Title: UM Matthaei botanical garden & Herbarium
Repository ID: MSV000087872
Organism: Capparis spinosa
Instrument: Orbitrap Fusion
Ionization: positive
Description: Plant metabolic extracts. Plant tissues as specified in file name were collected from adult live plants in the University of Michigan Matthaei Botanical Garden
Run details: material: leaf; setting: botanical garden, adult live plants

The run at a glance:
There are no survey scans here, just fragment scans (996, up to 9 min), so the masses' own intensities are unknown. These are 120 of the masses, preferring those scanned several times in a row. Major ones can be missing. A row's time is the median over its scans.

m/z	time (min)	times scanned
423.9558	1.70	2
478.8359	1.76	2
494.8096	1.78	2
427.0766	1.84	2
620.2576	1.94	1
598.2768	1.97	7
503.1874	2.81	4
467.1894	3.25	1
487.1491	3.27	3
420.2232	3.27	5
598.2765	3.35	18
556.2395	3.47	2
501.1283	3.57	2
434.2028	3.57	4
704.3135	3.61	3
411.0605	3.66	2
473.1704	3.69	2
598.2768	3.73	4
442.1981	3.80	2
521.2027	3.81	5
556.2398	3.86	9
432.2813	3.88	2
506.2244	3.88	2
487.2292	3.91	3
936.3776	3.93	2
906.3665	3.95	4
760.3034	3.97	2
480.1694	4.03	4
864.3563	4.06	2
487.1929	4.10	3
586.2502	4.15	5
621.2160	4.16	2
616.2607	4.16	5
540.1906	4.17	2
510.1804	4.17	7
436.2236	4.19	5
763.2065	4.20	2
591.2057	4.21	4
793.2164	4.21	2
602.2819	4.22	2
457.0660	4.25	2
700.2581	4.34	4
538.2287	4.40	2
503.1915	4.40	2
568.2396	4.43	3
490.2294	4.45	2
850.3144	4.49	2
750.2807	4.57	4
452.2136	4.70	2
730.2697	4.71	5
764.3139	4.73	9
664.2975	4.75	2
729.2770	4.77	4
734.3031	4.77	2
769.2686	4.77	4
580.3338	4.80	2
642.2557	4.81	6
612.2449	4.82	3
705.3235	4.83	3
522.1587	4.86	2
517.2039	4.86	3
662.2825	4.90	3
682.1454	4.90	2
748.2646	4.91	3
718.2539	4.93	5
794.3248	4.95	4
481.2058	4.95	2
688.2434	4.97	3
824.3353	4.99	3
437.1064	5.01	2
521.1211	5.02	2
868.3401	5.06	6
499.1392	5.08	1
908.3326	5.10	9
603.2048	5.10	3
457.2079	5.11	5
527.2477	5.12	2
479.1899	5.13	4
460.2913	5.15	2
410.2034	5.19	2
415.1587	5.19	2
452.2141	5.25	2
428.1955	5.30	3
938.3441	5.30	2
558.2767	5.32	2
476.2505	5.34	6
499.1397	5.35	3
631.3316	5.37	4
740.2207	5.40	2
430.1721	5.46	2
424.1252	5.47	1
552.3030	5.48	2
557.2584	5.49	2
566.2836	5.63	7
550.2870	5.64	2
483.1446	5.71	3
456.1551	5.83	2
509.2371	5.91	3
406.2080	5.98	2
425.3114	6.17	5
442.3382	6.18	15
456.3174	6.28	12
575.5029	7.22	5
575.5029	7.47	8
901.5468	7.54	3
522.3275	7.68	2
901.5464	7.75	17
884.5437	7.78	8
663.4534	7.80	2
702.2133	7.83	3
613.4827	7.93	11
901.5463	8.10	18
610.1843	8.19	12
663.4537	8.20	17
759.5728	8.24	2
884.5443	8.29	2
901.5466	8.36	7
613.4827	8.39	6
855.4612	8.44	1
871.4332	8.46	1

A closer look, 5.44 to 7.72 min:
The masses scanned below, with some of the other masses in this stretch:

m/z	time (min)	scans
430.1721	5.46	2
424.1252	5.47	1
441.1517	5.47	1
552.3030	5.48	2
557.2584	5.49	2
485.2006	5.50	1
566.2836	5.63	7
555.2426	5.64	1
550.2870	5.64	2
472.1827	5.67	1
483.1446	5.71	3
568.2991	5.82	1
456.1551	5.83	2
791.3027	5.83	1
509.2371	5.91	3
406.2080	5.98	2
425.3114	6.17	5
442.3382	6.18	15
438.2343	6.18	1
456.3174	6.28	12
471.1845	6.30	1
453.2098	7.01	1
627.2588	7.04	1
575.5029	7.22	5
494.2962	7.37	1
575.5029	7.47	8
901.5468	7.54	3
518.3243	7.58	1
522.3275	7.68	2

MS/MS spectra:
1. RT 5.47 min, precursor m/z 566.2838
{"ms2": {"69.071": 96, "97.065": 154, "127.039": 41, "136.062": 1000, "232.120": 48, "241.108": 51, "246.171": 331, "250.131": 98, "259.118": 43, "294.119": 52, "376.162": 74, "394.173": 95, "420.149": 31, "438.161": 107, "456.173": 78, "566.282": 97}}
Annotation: Small ions: 136.062 C5H6N5+, 97.065 C6H9O+, 69.071 C5H9+. Often a marker: 136.062 (protonated adenine); isomers are possible. No formula scored well. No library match.

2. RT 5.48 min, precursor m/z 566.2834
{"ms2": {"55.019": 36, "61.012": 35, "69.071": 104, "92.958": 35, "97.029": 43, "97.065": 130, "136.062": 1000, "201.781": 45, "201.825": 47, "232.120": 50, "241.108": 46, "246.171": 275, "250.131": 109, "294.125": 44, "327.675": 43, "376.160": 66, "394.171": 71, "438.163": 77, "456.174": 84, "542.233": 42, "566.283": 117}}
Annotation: Small ions: 136.062 C5H6N5+, 97.065 C6H9O+. Often a marker: 136.062 (protonated adenine); isomers are possible. No formula scored well. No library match.

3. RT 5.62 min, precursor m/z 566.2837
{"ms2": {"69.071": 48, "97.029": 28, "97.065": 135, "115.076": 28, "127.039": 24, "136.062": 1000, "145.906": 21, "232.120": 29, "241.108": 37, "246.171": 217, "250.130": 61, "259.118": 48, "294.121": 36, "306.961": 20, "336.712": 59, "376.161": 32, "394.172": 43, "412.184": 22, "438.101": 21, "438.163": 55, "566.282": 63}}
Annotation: Ion formula probably C25H44NO13+. A better scan would help confirm this.

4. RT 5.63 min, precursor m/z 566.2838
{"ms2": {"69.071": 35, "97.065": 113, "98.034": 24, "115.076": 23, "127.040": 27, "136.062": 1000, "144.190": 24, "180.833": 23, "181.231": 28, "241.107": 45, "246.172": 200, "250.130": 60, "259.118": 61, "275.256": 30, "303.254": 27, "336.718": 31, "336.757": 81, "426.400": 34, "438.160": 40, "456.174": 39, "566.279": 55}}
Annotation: Ion formula probably C25H44NO13+. A better scan would help confirm this. Some main peaks are unassigned, so the spectrum may be mixed.

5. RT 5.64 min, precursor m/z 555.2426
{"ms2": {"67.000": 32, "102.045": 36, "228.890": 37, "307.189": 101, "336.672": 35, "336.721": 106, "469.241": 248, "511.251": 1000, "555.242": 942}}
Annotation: Ion formula probably C27H39O12+. A better scan would help confirm this.

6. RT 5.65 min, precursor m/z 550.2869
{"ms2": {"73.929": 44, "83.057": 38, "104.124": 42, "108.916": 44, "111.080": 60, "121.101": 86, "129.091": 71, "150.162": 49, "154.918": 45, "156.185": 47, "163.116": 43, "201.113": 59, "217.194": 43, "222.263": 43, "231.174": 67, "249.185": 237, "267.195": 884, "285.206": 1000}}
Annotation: C25H44NO12+; most likely C25H40O12 as [M+NH4]+. No structure assigned. Likely class: Prenol lipids. A better scan would help confirm this.
Peaks:
111.080 = C7H11O+
121.101 = C9H13+
129.091 = C7H13O2+
217.194 = C16H25+
231.174 = C16H23O+
249.185 = C16H25O2+
267.195 = C16H27O3+
285.206 = C16H29O4+

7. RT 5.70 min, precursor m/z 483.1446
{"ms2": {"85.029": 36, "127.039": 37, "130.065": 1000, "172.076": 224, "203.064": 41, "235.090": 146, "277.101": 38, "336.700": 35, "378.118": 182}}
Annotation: Small ions: 130.065 C9H8N+. Often a marker: 130.065 (indole methylene); isomers are possible. Tentative formulas, best first: C21H27N2O9S+, score 0.08. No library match.

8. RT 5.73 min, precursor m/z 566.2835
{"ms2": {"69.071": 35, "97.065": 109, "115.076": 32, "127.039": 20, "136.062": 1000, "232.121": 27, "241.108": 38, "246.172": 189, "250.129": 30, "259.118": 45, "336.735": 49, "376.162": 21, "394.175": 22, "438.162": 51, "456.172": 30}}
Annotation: Small ions: 136.062 C5H6N5+, 97.065 C6H9O+. Often a marker: 136.062 (protonated adenine); isomers are possible. No formula scored well. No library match.

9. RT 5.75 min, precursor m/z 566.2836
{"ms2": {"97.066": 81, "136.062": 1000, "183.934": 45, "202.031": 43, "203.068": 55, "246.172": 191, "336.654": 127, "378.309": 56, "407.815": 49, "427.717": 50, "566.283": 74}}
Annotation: Small ions: 136.062 C5H6N5+, 97.066 C6H9O+. Often a marker: 136.062 (protonated adenine); isomers are possible. No formula scored well. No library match.

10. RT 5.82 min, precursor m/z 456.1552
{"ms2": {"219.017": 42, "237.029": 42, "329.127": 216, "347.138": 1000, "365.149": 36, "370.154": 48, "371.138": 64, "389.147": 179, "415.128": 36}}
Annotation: No formula scored well. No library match.

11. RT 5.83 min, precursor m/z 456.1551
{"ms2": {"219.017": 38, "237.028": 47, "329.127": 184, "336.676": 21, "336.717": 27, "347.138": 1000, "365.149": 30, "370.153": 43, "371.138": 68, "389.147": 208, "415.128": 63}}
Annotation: No formula scored well. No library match.

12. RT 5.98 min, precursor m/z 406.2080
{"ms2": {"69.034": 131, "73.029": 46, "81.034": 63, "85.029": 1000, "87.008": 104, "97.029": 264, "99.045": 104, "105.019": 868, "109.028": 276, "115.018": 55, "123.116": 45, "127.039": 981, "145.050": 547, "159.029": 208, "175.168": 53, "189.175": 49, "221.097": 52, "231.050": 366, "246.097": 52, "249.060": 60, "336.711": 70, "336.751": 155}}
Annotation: C18H32NO9+; most likely C18H28O9 as [M+NH4]+. No structure assigned.
Peaks:
69.034 = C4H5O+
73.029 = C3H5O2+
81.034 = C5H5O+
85.029 = C4H5O2+
87.008 = C3H3O3+
97.029 = C5H5O2+
99.045 = C5H7O2+
105.019 = C3H5O4+
109.028 = C6H5O2+
123.116 = C9H15+
127.039 = C6H7O3+
145.050 = C6H9O4+
159.029 = C6H7O5+
221.097 = C16H13O+
231.050 = C9H11O7+
246.097 = C10H16NO6+
249.060 = C9H13O8+

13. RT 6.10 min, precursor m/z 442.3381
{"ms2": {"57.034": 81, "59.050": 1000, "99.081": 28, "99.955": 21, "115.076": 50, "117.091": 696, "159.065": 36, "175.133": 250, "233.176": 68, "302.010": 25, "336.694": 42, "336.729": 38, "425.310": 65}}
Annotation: [M+NH4]+ of C21H44O8, probably PPG (7), CC(O)COC(C)COC(C)COC(C)COC(C)COC(C)COC(C)CO. Likely class: Organooxygen compounds.
Ranked candidates for C21H44O8 [M+NH4]+:
PPG (7), CC(O)COC(C)COC(C)COC(C)COC(C)COC(C)COC(C)CO (0.86)
CC(O)COCC(C)OCC(C)OCC(C)OCC(C)OCC(C)OCC(C)O (0.03)
none of these (0.11)
Peaks:
57.034 = C3H5O+
59.050 = C3H7O+
115.076 = C6H11O2+
117.091 = C6H13O2+
175.133 = C9H19O3+
233.176 = C12H25O4+
425.310 = C21H45O8+ (NH3 lost)

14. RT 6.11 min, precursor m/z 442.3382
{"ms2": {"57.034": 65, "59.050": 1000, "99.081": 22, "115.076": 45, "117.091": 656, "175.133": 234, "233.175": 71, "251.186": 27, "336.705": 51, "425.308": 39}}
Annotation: [M+NH4]+ of C21H44O8, probably PPG (7), CC(O)COC(C)COC(C)COC(C)COC(C)COC(C)COC(C)CO.
Ranked candidates for C21H44O8 [M+NH4]+:
PPG (7), CC(O)COC(C)COC(C)COC(C)COC(C)COC(C)COC(C)CO (0.86)
CC(O)COCC(C)OCC(C)OCC(C)OCC(C)OCC(C)OCC(C)O (0.03)
none of these (0.11)
Peaks:
57.034 = C3H5O+
59.050 = C3H7O+
115.076 = C6H11O2+
117.091 = C6H13O2+
175.133 = C9H19O3+
233.175 = C12H25O4+

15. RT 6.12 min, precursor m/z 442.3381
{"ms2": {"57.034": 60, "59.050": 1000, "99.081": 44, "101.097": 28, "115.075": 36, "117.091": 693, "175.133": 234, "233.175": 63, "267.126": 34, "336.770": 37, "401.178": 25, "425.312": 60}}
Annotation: [M+NH4]+ of C21H44O8, probably PPG (7), CC(O)COC(C)COC(C)COC(C)COC(C)COC(C)COC(C)CO. Likely class: Organooxygen compounds.
Ranked candidates for C21H44O8 [M+NH4]+:
PPG (7), CC(O)COC(C)COC(C)COC(C)COC(C)COC(C)COC(C)CO (0.86)
CC(O)COCC(C)OCC(C)OCC(C)OCC(C)OCC(C)OCC(C)O (0.03)
none of these (0.11)
Peaks:
57.034 = C3H5O+
59.050 = C3H7O+
99.081 = C6H11O+
117.091 = C6H13O2+
175.133 = C9H19O3+
233.175 = C12H25O4+
425.312 = C21H45O8+ (NH3 lost)

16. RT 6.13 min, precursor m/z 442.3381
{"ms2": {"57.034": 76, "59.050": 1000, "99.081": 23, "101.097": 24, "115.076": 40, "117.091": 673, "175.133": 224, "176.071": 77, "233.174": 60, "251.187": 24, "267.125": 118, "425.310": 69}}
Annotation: [M+NH4]+ of C21H44O8, probably PPG (7), CC(O)COC(C)COC(C)COC(C)COC(C)COC(C)COC(C)CO. Likely class: Organooxygen compounds.
Ranked candidates for C21H44O8 [M+NH4]+:
PPG (7), CC(O)COC(C)COC(C)COC(C)COC(C)COC(C)COC(C)CO (0.86)
CC(O)COCC(C)OCC(C)OCC(C)OCC(C)OCC(C)OCC(C)O (0.03)
none of these (0.11)
Peaks:
57.034 = C3H5O+
59.050 = C3H7O+
117.091 = C6H13O2+
175.133 = C9H19O3+
233.174 = C12H25O4+
425.310 = C21H45O8+ (NH3 lost)

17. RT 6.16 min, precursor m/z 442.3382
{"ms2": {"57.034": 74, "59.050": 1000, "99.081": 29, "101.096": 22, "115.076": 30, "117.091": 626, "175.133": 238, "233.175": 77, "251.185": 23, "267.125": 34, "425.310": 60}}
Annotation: [M+NH4]+ of C21H44O8, probably PPG (7), CC(O)COC(C)COC(C)COC(C)COC(C)COC(C)COC(C)CO. Likely class: Organooxygen compounds.
Ranked candidates for C21H44O8 [M+NH4]+:
PPG (7), CC(O)COC(C)COC(C)COC(C)COC(C)COC(C)COC(C)CO (0.86)
CC(O)COCC(C)OCC(C)OCC(C)OCC(C)OCC(C)OCC(C)O (0.03)
none of these (0.11)
Peaks:
57.034 = C3H5O+
59.050 = C3H7O+
117.091 = C6H13O2+
175.133 = C9H19O3+
233.175 = C12H25O4+
425.310 = C21H45O8+ (NH3 lost)

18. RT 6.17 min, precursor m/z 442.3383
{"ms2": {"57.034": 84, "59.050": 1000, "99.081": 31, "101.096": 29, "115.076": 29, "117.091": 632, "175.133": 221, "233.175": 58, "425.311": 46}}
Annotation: [M+NH4]+ of C21H44O8, probably PPG (7), CC(O)COC(C)COC(C)COC(C)COC(C)COC(C)COC(C)CO. Likely class: Organooxygen compounds.
Ranked candidates for C21H44O8 [M+NH4]+:
PPG (7), CC(O)COC(C)COC(C)COC(C)COC(C)COC(C)COC(C)CO (0.86)
CC(O)COCC(C)OCC(C)OCC(C)OCC(C)OCC(C)OCC(C)O (0.03)
none of these (0.11)
Peaks:
57.034 = C3H5O+
59.050 = C3H7O+
117.091 = C6H13O2+
175.133 = C9H19O3+
233.175 = C12H25O4+
425.311 = C21H45O8+ (NH3 lost)

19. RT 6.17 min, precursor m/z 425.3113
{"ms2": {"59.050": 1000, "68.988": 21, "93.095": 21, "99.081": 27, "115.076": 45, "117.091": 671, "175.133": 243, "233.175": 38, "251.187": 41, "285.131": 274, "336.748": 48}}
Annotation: Comes out with scan 13, and the two masses fit one molecule, C21H44O8, as [M+NH4]+ there and [M+H]+ here. [M+H]+ of C21H44O8, probably PPG (7), CC(O)COC(C)COC(C)COC(C)COC(C)COC(C)COC(C)CO. Likely class: Organooxygen compounds.
Ranked candidates for C21H44O8 [M+H]+:
PPG (7), CC(O)COC(C)COC(C)COC(C)COC(C)COC(C)COC(C)CO (0.89)
none of these (0.11)
Peaks:
59.050 = C3H7O+
115.076 = C6H11O2+
117.091 = C6H13O2+
175.133 = C9H19O3+

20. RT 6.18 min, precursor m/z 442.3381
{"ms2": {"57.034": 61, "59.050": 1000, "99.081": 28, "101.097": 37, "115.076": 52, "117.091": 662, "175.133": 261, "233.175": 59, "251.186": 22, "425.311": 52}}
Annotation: [M+NH4]+ of C21H44O8, probably PPG (7), CC(O)COC(C)COC(C)COC(C)COC(C)COC(C)COC(C)CO.
Ranked candidates for C21H44O8 [M+NH4]+:
PPG (7), CC(O)COC(C)COC(C)COC(C)COC(C)COC(C)COC(C)CO (0.86)
CC(O)COCC(C)OCC(C)OCC(C)OCC(C)OCC(C)OCC(C)O (0.03)
none of these (0.11)
Peaks:
57.034 = C3H5O+
59.050 = C3H7O+
115.076 = C6H11O2+
117.091 = C6H13O2+
175.133 = C9H19O3+
233.175 = C12H25O4+
425.311 = C21H45O8+ (NH3 lost)

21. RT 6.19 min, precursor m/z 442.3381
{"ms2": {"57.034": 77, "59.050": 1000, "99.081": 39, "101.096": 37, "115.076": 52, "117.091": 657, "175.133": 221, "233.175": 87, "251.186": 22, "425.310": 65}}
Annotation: [M+NH4]+ of C21H44O8, probably PPG (7), CC(O)COC(C)COC(C)COC(C)COC(C)COC(C)COC(C)CO. Likely class: Organooxygen compounds.
Ranked candidates for C21H44O8 [M+NH4]+:
PPG (7), CC(O)COC(C)COC(C)COC(C)COC(C)COC(C)COC(C)CO (0.86)
CC(O)COCC(C)OCC(C)OCC(C)OCC(C)OCC(C)OCC(C)O (0.03)
none of these (0.11)
Peaks:
57.034 = C3H5O+
59.050 = C3H7O+
115.076 = C6H11O2+
117.091 = C6H13O2+
175.133 = C9H19O3+
233.175 = C12H25O4+
425.310 = C21H45O8+ (NH3 lost)

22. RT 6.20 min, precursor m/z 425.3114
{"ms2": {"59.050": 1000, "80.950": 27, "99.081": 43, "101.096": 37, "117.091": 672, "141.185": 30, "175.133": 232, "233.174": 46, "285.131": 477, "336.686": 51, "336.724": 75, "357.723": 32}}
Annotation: Comes out with scan 13, and together they fit one molecule, C21H44O8, as [M+NH4]+ there and [M+H]+ here. [M+H]+ of C21H44O8, probably PPG (7), CC(O)COC(C)COC(C)COC(C)COC(C)COC(C)COC(C)CO. Likely class: Organooxygen compounds.
Ranked candidates for C21H44O8 [M+H]+:
PPG (7), CC(O)COC(C)COC(C)COC(C)COC(C)COC(C)COC(C)CO (0.87)
none of these (0.13)
Peaks:
59.050 = C3H7O+
99.081 = C6H11O+
117.091 = C6H13O2+
175.133 = C9H19O3+
233.174 = C12H25O4+

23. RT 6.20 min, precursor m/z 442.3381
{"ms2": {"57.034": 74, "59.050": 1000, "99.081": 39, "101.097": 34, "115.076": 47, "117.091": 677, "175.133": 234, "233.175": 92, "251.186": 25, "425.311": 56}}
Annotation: [M+NH4]+ of C21H44O8, probably PPG (7), CC(O)COC(C)COC(C)COC(C)COC(C)COC(C)COC(C)CO. Likely class: Organooxygen compounds.
Ranked candidates for C21H44O8 [M+NH4]+:
PPG (7), CC(O)COC(C)COC(C)COC(C)COC(C)COC(C)COC(C)CO (0.86)
CC(O)COCC(C)OCC(C)OCC(C)OCC(C)OCC(C)OCC(C)O (0.03)
none of these (0.11)
Peaks:
57.034 = C3H5O+
59.050 = C3H7O+
115.076 = C6H11O2+
117.091 = C6H13O2+
175.133 = C9H19O3+
233.175 = C12H25O4+
425.311 = C21H45O8+ (NH3 lost)

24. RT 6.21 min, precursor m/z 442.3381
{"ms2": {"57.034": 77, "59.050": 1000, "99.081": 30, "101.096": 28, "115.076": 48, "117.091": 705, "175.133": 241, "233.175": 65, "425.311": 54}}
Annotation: [M+NH4]+ of C21H44O8, probably PPG (7), CC(O)COC(C)COC(C)COC(C)COC(C)COC(C)COC(C)CO. Likely class: Organooxygen compounds.
Ranked candidates for C21H44O8 [M+NH4]+:
PPG (7), CC(O)COC(C)COC(C)COC(C)COC(C)COC(C)COC(C)CO (0.86)
CC(O)COCC(C)OCC(C)OCC(C)OCC(C)OCC(C)OCC(C)O (0.03)
none of these (0.11)
Peaks:
57.034 = C3H5O+
59.050 = C3H7O+
115.076 = C6H11O2+
117.091 = C6H13O2+
175.133 = C9H19O3+
233.175 = C12H25O4+
425.311 = C21H45O8+ (NH3 lost)

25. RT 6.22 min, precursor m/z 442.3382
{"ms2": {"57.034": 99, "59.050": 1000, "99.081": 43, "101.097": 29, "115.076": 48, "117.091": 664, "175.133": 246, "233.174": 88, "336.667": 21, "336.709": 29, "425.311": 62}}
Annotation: [M+NH4]+ of C21H44O8, probably PPG (7), CC(O)COC(C)COC(C)COC(C)COC(C)COC(C)COC(C)CO. Likely class: Organooxygen compounds.
Ranked candidates for C21H44O8 [M+NH4]+:
PPG (7), CC(O)COC(C)COC(C)COC(C)COC(C)COC(C)COC(C)CO (0.86)
CC(O)COCC(C)OCC(C)OCC(C)OCC(C)OCC(C)OCC(C)O (0.03)
none of these (0.11)
Peaks:
57.034 = C3H5O+
59.050 = C3H7O+
99.081 = C6H11O+
115.076 = C6H11O2+
117.091 = C6H13O2+
175.133 = C9H19O3+
233.174 = C12H25O4+
425.311 = C21H45O8+ (NH3 lost)

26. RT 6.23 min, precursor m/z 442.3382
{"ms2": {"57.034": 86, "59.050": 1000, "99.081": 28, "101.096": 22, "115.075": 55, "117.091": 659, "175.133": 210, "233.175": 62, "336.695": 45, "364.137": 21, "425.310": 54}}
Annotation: [M+NH4]+ of C21H44O8, probably PPG (7), CC(O)COC(C)COC(C)COC(C)COC(C)COC(C)COC(C)CO. Likely class: Organooxygen compounds.
Ranked candidates for C21H44O8 [M+NH4]+:
PPG (7), CC(O)COC(C)COC(C)COC(C)COC(C)COC(C)COC(C)CO (0.86)
CC(O)COCC(C)OCC(C)OCC(C)OCC(C)OCC(C)OCC(C)O (0.03)
none of these (0.11)
Peaks:
57.034 = C3H5O+
59.050 = C3H7O+
115.075 = C6H11O2+
117.091 = C6H13O2+
175.133 = C9H19O3+
233.175 = C12H25O4+
425.310 = C21H45O8+ (NH3 lost)

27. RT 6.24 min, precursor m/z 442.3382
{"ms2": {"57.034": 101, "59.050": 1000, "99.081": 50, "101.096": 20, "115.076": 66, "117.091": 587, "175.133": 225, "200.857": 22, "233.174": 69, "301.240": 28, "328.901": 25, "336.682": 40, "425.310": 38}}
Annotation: [M+NH4]+ of C21H44O8, probably PPG (7), CC(O)COC(C)COC(C)COC(C)COC(C)COC(C)COC(C)CO. Likely class: Organooxygen compounds.
Ranked candidates for C21H44O8 [M+NH4]+:
PPG (7), CC(O)COC(C)COC(C)COC(C)COC(C)COC(C)COC(C)CO (0.86)
CC(O)COCC(C)OCC(C)OCC(C)OCC(C)OCC(C)OCC(C)O (0.03)
none of these (0.11)
Peaks:
57.034 = C3H5O+
59.050 = C3H7O+
99.081 = C6H11O+
115.076 = C6H11O2+
117.091 = C6H13O2+
175.133 = C9H19O3+
233.174 = C12H25O4+

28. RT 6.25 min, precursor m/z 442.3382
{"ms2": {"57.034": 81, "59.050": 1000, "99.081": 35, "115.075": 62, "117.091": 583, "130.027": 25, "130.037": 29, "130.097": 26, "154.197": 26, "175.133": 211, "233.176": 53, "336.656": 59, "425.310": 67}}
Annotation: [M+NH4]+ of C21H44O8, probably PPG (7), CC(O)COC(C)COC(C)COC(C)COC(C)COC(C)COC(C)CO. Likely class: Organooxygen compounds.
Ranked candidates for C21H44O8 [M+NH4]+:
PPG (7), CC(O)COC(C)COC(C)COC(C)COC(C)COC(C)COC(C)CO (0.86)
CC(O)COCC(C)OCC(C)OCC(C)OCC(C)OCC(C)OCC(C)O (0.03)
none of these (0.11)
Peaks:
57.034 = C3H5O+
59.050 = C3H7O+
115.075 = C6H11O2+
117.091 = C6H13O2+
175.133 = C9H19O3+
233.176 = C12H25O4+
425.310 = C21H45O8+ (NH3 lost)

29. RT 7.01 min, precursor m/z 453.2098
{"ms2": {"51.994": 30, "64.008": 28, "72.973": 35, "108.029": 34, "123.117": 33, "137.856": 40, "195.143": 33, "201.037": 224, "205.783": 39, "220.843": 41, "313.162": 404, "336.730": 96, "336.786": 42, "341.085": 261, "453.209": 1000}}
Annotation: Ion formula probably C21H34NaO9+.
Peaks:
123.117 = C9H15+
201.037 = C6H10NaO6+
313.162 = C14H26NaO6+
341.085 = C13H18NaO9+
453.209 = precursor

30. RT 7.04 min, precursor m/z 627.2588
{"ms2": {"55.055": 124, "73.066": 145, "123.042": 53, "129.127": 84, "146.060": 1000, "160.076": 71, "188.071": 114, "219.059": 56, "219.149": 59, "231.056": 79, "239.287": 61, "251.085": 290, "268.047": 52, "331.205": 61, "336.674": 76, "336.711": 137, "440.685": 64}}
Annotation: Small ions: 129.127 C8H17O+, 73.066 C4H9O+, 55.055 C4H7+. No formula scored well. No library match.

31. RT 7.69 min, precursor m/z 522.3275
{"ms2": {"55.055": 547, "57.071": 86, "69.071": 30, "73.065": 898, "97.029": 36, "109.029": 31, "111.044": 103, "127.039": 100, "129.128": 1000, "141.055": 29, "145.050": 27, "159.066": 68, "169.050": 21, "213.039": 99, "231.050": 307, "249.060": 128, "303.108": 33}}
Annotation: Small ions: 159.066 C7H11O4+, 129.128 C8H17O+, 127.039 C6H7O3+, 111.044 C6H7O2+, 73.065 C4H9O+. No formula scored well. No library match.

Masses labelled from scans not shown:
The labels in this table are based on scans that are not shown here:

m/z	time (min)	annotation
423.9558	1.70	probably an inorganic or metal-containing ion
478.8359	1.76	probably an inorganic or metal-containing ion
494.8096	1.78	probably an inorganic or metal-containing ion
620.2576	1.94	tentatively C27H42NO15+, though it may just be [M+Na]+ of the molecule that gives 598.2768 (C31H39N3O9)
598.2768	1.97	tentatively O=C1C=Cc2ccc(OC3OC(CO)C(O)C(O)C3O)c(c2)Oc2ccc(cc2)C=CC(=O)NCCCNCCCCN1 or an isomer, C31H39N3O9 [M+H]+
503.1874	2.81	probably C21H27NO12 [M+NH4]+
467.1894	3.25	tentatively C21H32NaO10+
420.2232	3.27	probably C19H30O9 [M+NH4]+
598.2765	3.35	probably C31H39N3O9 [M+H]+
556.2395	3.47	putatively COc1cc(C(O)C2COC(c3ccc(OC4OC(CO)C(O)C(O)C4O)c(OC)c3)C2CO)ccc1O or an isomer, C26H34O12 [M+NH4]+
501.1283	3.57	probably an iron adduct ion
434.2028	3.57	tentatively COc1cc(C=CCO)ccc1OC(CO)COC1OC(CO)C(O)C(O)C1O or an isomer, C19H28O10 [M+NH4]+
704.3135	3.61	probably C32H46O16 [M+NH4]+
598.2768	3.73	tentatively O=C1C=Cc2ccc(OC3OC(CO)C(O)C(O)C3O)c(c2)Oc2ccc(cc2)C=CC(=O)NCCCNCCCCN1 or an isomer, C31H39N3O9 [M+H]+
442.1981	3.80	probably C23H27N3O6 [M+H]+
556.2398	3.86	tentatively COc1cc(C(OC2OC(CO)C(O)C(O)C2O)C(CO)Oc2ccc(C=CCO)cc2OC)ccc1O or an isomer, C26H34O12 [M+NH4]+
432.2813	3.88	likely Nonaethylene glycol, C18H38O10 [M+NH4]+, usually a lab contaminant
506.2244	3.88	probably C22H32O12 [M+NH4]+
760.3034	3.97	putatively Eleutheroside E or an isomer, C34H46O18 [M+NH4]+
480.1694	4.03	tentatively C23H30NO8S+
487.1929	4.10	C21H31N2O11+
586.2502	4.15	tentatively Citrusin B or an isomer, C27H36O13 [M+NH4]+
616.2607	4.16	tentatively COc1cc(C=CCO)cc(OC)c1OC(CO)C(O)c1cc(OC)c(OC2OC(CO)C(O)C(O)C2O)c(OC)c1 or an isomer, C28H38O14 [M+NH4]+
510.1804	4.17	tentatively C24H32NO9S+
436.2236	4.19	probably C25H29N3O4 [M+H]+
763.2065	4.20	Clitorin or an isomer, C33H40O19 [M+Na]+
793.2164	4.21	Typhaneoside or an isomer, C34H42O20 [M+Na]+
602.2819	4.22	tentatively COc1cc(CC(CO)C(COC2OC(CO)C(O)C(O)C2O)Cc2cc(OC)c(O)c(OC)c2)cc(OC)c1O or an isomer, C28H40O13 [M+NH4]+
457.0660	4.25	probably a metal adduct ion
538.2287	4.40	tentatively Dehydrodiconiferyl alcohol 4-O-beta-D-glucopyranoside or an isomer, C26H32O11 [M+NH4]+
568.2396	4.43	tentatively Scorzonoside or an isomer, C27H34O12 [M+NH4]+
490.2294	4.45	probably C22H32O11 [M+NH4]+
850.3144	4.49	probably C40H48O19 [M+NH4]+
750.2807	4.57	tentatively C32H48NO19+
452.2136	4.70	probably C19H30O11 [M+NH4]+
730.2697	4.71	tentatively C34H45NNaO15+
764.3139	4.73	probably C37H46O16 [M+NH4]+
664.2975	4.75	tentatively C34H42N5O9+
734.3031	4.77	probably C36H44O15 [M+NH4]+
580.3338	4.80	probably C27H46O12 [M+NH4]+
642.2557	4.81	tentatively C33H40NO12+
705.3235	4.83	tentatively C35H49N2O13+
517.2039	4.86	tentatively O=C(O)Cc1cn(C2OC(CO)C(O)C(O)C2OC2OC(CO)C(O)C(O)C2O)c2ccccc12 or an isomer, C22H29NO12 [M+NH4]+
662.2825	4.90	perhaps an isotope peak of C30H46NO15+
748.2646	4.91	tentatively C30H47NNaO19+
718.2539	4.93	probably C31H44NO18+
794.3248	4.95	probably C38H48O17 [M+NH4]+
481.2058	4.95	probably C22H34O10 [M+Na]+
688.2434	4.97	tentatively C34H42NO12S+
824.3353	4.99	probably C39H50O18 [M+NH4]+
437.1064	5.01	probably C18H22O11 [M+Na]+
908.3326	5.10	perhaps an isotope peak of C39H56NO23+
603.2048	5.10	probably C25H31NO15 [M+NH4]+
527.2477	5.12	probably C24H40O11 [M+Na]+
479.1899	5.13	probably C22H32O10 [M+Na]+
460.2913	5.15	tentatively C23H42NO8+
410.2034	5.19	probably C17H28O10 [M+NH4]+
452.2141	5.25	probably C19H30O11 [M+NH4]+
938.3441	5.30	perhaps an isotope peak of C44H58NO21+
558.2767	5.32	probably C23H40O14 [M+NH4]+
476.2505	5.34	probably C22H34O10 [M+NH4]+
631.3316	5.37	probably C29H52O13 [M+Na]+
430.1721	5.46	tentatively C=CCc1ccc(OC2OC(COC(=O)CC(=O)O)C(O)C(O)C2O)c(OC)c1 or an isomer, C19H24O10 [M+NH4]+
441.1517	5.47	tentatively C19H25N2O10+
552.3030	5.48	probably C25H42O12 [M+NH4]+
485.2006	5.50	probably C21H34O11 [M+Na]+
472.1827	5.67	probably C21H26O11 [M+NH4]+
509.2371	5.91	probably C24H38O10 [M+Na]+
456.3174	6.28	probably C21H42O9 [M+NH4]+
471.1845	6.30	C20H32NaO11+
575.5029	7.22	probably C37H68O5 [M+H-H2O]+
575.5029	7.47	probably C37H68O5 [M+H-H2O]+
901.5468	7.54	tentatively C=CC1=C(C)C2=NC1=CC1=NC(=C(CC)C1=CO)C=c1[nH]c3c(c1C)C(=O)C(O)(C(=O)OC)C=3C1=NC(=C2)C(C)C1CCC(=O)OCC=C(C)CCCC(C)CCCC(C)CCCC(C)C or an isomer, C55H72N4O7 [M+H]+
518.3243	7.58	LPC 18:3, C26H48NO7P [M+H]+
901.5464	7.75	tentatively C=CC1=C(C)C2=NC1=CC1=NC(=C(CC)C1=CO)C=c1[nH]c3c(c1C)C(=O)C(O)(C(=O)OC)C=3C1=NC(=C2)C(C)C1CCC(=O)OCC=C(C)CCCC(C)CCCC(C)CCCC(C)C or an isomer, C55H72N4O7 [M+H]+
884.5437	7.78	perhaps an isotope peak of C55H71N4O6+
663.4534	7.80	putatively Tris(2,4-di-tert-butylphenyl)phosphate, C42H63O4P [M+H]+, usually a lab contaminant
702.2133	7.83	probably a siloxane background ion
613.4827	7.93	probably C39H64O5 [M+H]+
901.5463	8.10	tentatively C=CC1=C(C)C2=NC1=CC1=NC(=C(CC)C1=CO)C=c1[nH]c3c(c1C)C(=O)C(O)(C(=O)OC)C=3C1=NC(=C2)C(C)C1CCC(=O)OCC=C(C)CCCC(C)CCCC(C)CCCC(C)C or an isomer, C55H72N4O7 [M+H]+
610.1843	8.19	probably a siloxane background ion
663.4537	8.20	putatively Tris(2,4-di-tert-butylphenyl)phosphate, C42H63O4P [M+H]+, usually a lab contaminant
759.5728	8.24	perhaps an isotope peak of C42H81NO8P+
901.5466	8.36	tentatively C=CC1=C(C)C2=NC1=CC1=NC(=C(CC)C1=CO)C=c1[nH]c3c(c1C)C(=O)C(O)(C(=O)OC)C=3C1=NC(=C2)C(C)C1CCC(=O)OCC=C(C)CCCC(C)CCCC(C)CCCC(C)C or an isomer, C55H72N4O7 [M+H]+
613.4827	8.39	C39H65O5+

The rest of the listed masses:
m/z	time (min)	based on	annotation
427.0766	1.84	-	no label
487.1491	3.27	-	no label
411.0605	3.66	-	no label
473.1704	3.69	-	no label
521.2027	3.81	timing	probably [M+H-H2O]+ of the molecule that gives 556.2398 (C26H34O12)
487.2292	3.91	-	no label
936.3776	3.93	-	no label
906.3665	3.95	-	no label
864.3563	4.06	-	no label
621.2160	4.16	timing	probably [M+Na]+ of the molecule that gives 616.2607 (C28H38O14)
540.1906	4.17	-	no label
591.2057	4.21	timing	probably [M+Na]+ of the molecule that gives 586.2502 (tentatively Citrusin B or an isomer)
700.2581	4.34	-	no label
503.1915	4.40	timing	probably [M+H-H2O]+ of the molecule that gives 538.2287 (C26H32O11)
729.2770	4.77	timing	probably [M+H-H2O]+ of the molecule that gives 764.3139 (C37H46O16)
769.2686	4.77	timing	probably [M+Na]+ of the molecule that gives 764.3139 (C37H46O16)
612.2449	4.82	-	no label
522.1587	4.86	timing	probably [M+Na]+ of the molecule that gives 517.2039 (C22H29NO12)
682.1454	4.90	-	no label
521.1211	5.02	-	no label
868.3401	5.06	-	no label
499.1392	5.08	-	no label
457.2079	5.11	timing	probably [M+H]+ of the molecule that gives 479.1899 (C22H32O10)
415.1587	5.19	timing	probably [M+Na]+ of the molecule that gives 410.2034 (C17H28O10)
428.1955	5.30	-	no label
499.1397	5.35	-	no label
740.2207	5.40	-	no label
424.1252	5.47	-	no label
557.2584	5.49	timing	probably [M+Na]+ of the molecule that gives 552.3030 (C25H42O12)
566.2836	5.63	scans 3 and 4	tentatively C25H44NO13+
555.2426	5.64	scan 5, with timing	tentatively C27H39O12+, though it may just be [M+Na]+ of the molecule that gives 550.2870 (C25H40O12)
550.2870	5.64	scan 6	probably C25H40O12 [M+NH4]+
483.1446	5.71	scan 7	no label
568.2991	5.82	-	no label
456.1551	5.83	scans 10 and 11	no label
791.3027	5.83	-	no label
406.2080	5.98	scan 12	probably C18H28O9 [M+NH4]+
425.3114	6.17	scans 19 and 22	likely PPG (7), C21H44O8 [M+H]+, usually a lab contaminant
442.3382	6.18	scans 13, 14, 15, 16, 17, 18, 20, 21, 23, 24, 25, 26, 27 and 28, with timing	probably [M+NH4]+ of the molecule that gives 425.3114 (likely PPG (7)), usually a lab contaminant
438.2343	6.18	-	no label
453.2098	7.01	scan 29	tentatively C21H34NaO9+
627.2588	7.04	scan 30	no label
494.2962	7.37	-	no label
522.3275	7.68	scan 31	no label
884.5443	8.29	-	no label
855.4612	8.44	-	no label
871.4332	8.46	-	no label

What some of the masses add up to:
- At 3.86 min, 2 masses probably come from one molecule, tentatively COc1cc(C(OC2OC(CO)C(O)C(O)C2O)C(CO)Oc2ccc(C=CCO)cc2OC)ccc1O or an isomer (C26H34O12): 556.2398 [M+NH4]+ and 521.2027 [M+H-H2O]+.
- At 4.15 min, 2 masses probably come from one molecule, tentatively Citrusin B or an isomer (C27H36O13): 586.2502 [M+NH4]+ and 591.2057 [M+Na]+.
- At 4.16 min, 2 masses probably come from one molecule, tentatively COc1cc(C=CCO)cc(OC)c1OC(CO)C(O)c1cc(OC)c(OC2OC(CO)C(O)C(O)C2O)c(OC)c1 or an isomer (C28H38O14): 616.2607 [M+NH4]+ and 621.2160 [M+Na]+.
- At 4.40 min, 2 masses probably come from one molecule, tentatively Dehydrodiconiferyl alcohol 4-O-beta-D-glucopyranoside or an isomer (C26H32O11): 538.2287 [M+NH4]+ and 503.1915 [M+H-H2O]+.
- At 4.73 min, 3 masses probably come from one molecule, C37H46O16: 764.3139 [M+NH4]+, 769.2686 [M+Na]+ and 729.2770 [M+H-H2O]+.
- At 4.86 min, 2 masses probably come from one molecule, tentatively O=C(O)Cc1cn(C2OC(CO)C(O)C(O)C2OC2OC(CO)C(O)C(O)C2O)c2ccccc12 or an isomer (C22H29NO12): 517.2039 [M+NH4]+ and 522.1587 [M+Na]+.
- At 5.13 min, 2 masses probably come from one molecule, C22H32O10: 479.1899 [M+Na]+ and 457.2079 [M+H]+.
- At 5.19 min, 2 masses probably come from one molecule, C17H28O10: 410.2034 [M+NH4]+ and 415.1587 [M+Na]+.
- At 5.48 min, 2 masses probably come from one molecule, C25H42O12: 552.3030 [M+NH4]+ and 557.2584 [M+Na]+.
- At 6.17 min, 2 masses probably come from one molecule, likely PPG (7) (C21H44O8), usually a lab contaminant: 425.3114 [M+H]+ and 442.3382 [M+NH4]+.